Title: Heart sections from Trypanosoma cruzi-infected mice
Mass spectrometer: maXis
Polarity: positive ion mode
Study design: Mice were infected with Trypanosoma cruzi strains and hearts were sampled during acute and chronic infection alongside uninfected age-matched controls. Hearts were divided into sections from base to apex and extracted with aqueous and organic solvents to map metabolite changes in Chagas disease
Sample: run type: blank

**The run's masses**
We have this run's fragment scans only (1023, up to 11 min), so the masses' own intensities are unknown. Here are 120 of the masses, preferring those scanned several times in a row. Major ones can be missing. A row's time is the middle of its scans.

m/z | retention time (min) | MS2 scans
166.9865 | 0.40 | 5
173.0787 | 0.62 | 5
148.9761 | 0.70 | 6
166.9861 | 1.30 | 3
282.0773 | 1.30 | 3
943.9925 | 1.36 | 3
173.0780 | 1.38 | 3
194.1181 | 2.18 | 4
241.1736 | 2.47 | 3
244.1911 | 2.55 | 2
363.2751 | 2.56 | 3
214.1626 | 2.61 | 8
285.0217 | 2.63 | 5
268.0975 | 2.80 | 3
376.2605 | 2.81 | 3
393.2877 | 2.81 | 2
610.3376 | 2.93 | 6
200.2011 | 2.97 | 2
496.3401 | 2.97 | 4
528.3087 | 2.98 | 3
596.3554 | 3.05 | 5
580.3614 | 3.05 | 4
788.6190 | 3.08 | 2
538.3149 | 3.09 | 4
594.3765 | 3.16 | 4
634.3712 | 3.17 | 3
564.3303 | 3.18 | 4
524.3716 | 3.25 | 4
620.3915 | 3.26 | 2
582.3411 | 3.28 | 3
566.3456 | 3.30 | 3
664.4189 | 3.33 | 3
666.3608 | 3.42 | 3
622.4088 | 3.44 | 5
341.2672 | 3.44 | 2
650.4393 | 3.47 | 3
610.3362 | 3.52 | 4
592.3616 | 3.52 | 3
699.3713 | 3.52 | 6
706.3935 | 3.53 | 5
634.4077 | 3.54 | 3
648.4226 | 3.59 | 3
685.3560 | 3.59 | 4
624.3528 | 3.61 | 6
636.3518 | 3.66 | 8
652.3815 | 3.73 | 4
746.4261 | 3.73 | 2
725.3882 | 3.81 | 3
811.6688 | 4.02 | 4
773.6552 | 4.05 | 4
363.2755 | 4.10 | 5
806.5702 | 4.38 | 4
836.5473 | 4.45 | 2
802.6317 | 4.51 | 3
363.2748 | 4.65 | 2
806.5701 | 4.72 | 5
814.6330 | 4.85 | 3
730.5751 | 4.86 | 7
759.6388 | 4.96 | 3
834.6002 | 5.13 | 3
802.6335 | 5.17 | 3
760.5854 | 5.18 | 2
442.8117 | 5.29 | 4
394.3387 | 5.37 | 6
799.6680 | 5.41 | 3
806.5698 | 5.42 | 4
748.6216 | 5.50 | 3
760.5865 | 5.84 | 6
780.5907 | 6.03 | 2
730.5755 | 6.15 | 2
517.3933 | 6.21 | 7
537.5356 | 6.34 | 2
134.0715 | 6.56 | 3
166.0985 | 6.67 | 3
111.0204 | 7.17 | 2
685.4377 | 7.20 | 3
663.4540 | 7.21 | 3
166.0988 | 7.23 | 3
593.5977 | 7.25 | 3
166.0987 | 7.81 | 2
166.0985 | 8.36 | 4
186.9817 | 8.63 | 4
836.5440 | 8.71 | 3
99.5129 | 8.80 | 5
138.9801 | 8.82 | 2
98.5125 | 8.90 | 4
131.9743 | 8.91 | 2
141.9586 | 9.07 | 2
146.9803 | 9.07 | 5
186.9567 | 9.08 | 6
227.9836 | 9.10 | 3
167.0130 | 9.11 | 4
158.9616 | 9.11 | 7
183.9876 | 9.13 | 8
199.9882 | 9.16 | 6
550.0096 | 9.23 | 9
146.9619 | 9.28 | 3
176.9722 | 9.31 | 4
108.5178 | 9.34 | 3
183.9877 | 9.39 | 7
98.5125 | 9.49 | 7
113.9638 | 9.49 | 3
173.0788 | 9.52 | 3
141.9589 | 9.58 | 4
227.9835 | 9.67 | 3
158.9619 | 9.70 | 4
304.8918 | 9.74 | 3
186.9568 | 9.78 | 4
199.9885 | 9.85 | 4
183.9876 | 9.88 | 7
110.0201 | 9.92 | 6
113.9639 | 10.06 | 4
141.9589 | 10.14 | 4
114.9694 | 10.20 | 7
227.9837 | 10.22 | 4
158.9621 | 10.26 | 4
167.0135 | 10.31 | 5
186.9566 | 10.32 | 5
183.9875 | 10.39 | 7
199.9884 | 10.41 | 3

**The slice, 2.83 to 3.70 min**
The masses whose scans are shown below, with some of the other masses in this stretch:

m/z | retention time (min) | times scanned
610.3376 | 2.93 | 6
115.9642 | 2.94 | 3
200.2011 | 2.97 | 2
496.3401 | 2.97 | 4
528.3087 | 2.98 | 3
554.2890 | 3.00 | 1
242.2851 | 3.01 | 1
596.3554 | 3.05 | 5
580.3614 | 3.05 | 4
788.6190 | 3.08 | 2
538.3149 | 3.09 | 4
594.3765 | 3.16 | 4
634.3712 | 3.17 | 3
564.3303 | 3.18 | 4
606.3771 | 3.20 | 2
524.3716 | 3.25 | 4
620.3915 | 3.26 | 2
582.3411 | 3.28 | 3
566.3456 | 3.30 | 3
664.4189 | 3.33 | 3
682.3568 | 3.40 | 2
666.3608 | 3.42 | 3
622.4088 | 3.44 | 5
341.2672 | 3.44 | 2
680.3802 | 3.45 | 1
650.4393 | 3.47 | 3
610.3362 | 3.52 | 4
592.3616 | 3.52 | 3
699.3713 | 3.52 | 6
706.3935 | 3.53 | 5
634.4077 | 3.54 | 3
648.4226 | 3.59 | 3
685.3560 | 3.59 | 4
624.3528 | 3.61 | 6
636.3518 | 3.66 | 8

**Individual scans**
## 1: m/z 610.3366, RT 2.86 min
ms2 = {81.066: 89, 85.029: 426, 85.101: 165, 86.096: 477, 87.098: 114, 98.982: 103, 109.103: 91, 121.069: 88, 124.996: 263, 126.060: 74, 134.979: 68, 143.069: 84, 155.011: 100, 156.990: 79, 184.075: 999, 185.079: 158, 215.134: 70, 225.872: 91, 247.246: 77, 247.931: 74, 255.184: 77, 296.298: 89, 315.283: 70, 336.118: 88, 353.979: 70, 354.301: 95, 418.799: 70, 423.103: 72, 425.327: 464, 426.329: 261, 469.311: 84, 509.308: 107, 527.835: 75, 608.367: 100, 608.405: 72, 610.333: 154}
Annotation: Tentative composition C28H53NO11P+. This scan alone may not settle the call.
Peaks: 610.333: C28H53NO11P+ precursor | 509.308: C28H45O8+ | 469.311: C26H46O5P+ | 425.327: C25H45O5+ | 354.301: C21H40NO3+ | 296.298: C19H38NO+ | 156.990: C2H6O6P+ | 155.011: C3H8O5P+ | 143.069: C7H11O3+ | 86.096: C5H12N+ | 85.101: C6H13+ | 85.029: C4H5O2+

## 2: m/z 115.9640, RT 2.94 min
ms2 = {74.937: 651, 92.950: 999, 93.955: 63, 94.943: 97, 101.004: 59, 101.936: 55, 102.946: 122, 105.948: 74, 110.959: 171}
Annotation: Reads as inorganic or metal-containing ion.

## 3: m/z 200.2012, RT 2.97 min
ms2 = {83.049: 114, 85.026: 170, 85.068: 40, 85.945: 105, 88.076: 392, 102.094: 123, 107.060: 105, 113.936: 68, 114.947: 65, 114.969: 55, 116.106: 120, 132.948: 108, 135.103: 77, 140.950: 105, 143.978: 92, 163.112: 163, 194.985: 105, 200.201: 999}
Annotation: Tentative composition C12H26NO+.

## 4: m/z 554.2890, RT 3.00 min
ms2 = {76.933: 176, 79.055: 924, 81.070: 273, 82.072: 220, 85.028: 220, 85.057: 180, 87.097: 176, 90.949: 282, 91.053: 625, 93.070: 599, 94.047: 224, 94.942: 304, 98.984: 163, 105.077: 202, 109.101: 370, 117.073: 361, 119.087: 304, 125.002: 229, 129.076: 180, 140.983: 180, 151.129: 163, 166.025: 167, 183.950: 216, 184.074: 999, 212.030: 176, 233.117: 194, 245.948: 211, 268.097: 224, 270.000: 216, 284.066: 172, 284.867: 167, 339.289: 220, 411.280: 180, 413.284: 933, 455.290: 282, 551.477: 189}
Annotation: Small ions: 93.070 C7H9+, 81.070 C6H9+, 79.055 C6H7+.

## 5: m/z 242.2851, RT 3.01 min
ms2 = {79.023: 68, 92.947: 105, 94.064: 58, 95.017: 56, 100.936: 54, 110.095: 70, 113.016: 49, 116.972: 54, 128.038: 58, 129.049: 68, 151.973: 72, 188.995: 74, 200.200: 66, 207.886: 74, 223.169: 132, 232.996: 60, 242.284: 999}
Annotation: Tentative composition C16H36N+. This scan alone may not settle the call.

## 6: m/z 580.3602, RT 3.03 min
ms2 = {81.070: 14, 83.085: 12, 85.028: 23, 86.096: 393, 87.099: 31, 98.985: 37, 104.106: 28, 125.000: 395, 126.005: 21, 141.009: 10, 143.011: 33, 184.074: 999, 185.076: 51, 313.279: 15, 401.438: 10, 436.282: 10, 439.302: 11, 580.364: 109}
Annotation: C28H55NO9P+; most likely C28H54NO9P as [M+H]+. No structure assigned. Class: Glycerophospholipids.
Peaks: 580.364: C28H55NO9P+ precursor | 125.000: C2H6O4P+ | 86.096: C5H12N+

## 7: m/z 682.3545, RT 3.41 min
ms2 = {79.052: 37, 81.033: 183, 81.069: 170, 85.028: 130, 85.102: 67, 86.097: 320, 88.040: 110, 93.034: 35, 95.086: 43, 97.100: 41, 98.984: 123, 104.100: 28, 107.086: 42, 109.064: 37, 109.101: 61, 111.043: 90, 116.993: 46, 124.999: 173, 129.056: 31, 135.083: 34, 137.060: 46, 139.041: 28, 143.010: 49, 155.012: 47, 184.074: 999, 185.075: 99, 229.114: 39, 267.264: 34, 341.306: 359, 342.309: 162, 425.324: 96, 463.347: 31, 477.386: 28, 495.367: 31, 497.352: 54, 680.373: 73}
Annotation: Small ions: 109.101 C8H13+, 88.040 C3H6NO2+, 86.097 C5H12N+, 85.102 C6H13+.

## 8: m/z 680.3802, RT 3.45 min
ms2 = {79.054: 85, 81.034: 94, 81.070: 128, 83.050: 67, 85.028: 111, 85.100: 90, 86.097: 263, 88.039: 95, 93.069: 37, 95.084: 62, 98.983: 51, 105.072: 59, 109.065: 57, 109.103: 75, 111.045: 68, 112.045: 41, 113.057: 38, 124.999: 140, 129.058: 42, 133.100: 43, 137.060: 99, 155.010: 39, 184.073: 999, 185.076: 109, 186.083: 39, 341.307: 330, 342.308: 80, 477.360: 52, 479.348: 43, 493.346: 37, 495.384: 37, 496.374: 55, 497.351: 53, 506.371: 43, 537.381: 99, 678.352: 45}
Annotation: Small ions: 109.103 C8H13+, 88.039 C3H6NO2+, 86.097 C5H12N+, 85.100 C6H13+, 81.070 C6H9+, 79.054 C6H7+.

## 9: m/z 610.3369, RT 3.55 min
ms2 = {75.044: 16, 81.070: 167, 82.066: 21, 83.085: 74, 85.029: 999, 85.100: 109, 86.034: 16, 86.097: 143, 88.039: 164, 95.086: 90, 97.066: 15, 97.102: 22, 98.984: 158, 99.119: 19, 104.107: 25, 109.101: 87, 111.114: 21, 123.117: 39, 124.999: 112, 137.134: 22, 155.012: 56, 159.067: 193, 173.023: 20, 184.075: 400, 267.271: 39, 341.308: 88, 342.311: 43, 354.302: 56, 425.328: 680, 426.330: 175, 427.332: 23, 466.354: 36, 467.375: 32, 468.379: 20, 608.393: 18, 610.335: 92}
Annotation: A weak lead: PS 22:1;O, C28H52NO11P, [M+H]+.
Peaks: 610.335: C28H53NO11P+ precursor | 425.328: C25H45O5+ | 354.302: C21H40NO3+ | 124.999: C2H6O4P+ | 109.101: C8H13+ | 98.984: H4O4P+ | 95.086: C7H11+ | 88.039: C3H6NO2+ | 86.097: C5H12N+ | 85.100: C6H13+ | 85.029: C4H5O2+ | 83.085: C6H11+ | 81.070: C6H9+

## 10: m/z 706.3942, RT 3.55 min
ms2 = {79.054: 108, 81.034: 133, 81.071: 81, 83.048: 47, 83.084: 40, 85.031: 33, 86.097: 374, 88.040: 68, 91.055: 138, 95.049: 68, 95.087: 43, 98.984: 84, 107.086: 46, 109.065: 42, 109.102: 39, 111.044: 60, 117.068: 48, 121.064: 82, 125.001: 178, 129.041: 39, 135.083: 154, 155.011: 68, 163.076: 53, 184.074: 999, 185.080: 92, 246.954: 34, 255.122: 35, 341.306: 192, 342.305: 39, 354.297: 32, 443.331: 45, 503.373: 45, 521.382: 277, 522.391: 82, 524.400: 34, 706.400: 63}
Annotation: C34H61NO12P+; most likely C34H60NO12P as [M+H]+. No structure assigned. Class: Glycerophospholipids.
Peaks: 706.400: C34H61NO12P+ precursor | 522.391: C27H57NO6P+ | 521.382: C31H53O6+ | 503.373: C31H51O5+ | 341.306: C21H41O3+ | 163.076: C10H11O2+ | 155.011: C3H8O5P+ | 125.001: C2H6O4P+ | 121.064: C8H9O+ | 111.044: C6H7O2+ | 109.065: C7H9O+ | 107.086: C8H11+ | 98.984: H4O4P+ | 95.087: C7H11+ | 95.049: C6H7O+ | 91.055: C7H7+ | 88.040: C3H6NO2+ | 86.097: C5H12N+ | 83.048: C5H7O+ | 81.071: C6H9+ | 81.034: C5H5O+ | 79.054: C6H7+

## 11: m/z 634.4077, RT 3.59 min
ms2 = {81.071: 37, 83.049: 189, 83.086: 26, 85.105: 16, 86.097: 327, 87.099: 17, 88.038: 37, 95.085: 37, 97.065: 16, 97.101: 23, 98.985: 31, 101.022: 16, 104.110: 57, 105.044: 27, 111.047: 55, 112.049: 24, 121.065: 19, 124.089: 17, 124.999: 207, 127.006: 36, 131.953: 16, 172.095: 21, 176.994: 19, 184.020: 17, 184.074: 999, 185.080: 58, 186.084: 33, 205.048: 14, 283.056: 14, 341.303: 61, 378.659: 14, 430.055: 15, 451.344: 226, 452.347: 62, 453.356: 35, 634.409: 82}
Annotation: A weak lead: PC 24:2;O, C32H60NO9P, [M+H]+.
Peaks: 634.409: C32H61NO9P+ precursor | 451.344: C27H47O5+ | 341.303: C21H41O3+ | 185.080: C9H13O4+ | 124.999: C2H6O4P+ | 86.097: C5H12N+ | 83.049: C5H7O+

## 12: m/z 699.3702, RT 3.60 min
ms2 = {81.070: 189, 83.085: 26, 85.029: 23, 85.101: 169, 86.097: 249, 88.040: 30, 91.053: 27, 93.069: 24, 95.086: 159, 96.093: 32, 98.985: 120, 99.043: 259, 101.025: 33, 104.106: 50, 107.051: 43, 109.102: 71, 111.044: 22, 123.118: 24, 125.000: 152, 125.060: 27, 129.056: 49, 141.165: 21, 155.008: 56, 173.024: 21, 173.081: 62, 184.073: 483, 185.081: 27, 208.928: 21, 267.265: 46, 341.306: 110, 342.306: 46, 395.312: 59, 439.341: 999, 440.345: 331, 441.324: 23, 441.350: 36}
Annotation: Small ions: 109.102 C8H13+, 104.106 C5H14NO+, 95.086 C7H11+, 86.097 C5H12N+, 85.101 C6H13+, 81.070 C6H9+.

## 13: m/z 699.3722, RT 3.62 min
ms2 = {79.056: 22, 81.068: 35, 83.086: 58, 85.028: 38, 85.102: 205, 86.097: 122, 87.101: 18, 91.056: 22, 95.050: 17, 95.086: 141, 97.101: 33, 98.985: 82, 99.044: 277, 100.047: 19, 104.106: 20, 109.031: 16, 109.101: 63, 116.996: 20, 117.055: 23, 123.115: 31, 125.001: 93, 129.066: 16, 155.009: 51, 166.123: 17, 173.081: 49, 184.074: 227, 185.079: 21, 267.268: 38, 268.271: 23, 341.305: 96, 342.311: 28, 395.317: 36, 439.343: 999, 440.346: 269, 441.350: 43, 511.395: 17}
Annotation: Small ions: 95.086 C7H11+, 86.097 C5H12N+, 85.102 C6H13+, 83.086 C6H11+.

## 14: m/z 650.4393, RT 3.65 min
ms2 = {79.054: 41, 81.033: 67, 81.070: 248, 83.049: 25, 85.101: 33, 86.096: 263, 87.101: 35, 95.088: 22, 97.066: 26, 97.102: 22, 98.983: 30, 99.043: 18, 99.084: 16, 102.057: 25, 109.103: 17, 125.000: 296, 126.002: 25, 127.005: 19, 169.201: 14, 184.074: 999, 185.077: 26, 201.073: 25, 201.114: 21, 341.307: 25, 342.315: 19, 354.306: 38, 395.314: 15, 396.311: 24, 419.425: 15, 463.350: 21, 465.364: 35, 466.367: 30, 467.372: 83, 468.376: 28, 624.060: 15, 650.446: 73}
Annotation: A weak lead: PC 25:1;O, C33H65NO9P, [M]+.
Peaks: 650.446: C33H65NO9P+ precursor | 467.372: C28H51O5+ | 125.000: C2H6O4P+ | 86.096: C5H12N+ | 81.070: C6H9+ | 81.033: C5H5O+ | 79.054: C6H7+

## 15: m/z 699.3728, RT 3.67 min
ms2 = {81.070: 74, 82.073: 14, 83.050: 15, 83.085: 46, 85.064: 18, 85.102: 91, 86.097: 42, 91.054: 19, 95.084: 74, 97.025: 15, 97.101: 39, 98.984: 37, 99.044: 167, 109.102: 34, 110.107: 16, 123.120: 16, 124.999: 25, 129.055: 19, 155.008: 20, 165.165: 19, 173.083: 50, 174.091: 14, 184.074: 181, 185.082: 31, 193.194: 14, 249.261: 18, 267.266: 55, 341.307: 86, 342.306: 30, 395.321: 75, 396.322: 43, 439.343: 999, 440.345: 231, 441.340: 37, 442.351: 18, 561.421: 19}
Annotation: A weak lead: PI 23:1;O, C32H59O14P, [M+H]+.
Peaks: 439.343: C26H47O5+ | 341.307: C21H41O3+ | 267.266: C18H35O+ | 173.083: C8H13O4+ | 99.044: C5H7O2+ | 95.084: C7H11+ | 85.102: C6H13+ | 83.085: C6H11+ | 81.070: C6H9+

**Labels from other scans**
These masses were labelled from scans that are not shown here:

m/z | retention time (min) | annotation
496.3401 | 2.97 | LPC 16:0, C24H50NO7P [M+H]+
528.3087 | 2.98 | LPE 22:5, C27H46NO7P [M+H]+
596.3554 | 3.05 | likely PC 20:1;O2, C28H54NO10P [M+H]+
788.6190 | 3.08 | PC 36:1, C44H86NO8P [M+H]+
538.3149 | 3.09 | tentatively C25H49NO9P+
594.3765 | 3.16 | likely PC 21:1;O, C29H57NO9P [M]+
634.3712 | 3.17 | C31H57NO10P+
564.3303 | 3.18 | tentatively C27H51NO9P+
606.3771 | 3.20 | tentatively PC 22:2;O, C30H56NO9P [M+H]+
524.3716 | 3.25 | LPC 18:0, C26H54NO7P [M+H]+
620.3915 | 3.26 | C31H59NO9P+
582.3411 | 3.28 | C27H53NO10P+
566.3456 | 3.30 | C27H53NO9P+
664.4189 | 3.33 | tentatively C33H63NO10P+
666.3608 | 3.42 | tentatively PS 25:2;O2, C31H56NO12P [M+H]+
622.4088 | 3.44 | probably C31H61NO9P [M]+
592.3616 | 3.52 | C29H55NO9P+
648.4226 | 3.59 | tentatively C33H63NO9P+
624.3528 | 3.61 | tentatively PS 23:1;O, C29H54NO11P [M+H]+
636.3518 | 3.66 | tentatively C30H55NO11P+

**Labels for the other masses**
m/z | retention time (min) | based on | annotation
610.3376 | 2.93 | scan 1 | tentatively C28H53NO11P+
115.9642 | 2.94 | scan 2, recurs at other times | probably an inorganic or metal-containing ion (perhaps background, or a peak's tail)
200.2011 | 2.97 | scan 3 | tentatively C12H26NO+
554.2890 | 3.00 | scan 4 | unknown
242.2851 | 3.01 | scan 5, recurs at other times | tentatively C16H36N+ (perhaps background, or a peak's tail)
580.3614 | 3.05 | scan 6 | probably C28H54NO9P [M+H]+
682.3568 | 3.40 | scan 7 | unknown
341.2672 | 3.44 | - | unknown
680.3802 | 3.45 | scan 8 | unknown
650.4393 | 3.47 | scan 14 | tentatively PC 25:1;O, C33H65NO9P [M]+
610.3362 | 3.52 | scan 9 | tentatively PS 22:1;O, C28H52NO11P [M+H]+
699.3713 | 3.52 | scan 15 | tentatively PI 23:1;O, C32H59O14P [M+H]+
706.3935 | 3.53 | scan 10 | probably C34H60NO12P [M+H]+
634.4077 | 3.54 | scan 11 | tentatively PC 24:2;O, C32H60NO9P [M+H]+
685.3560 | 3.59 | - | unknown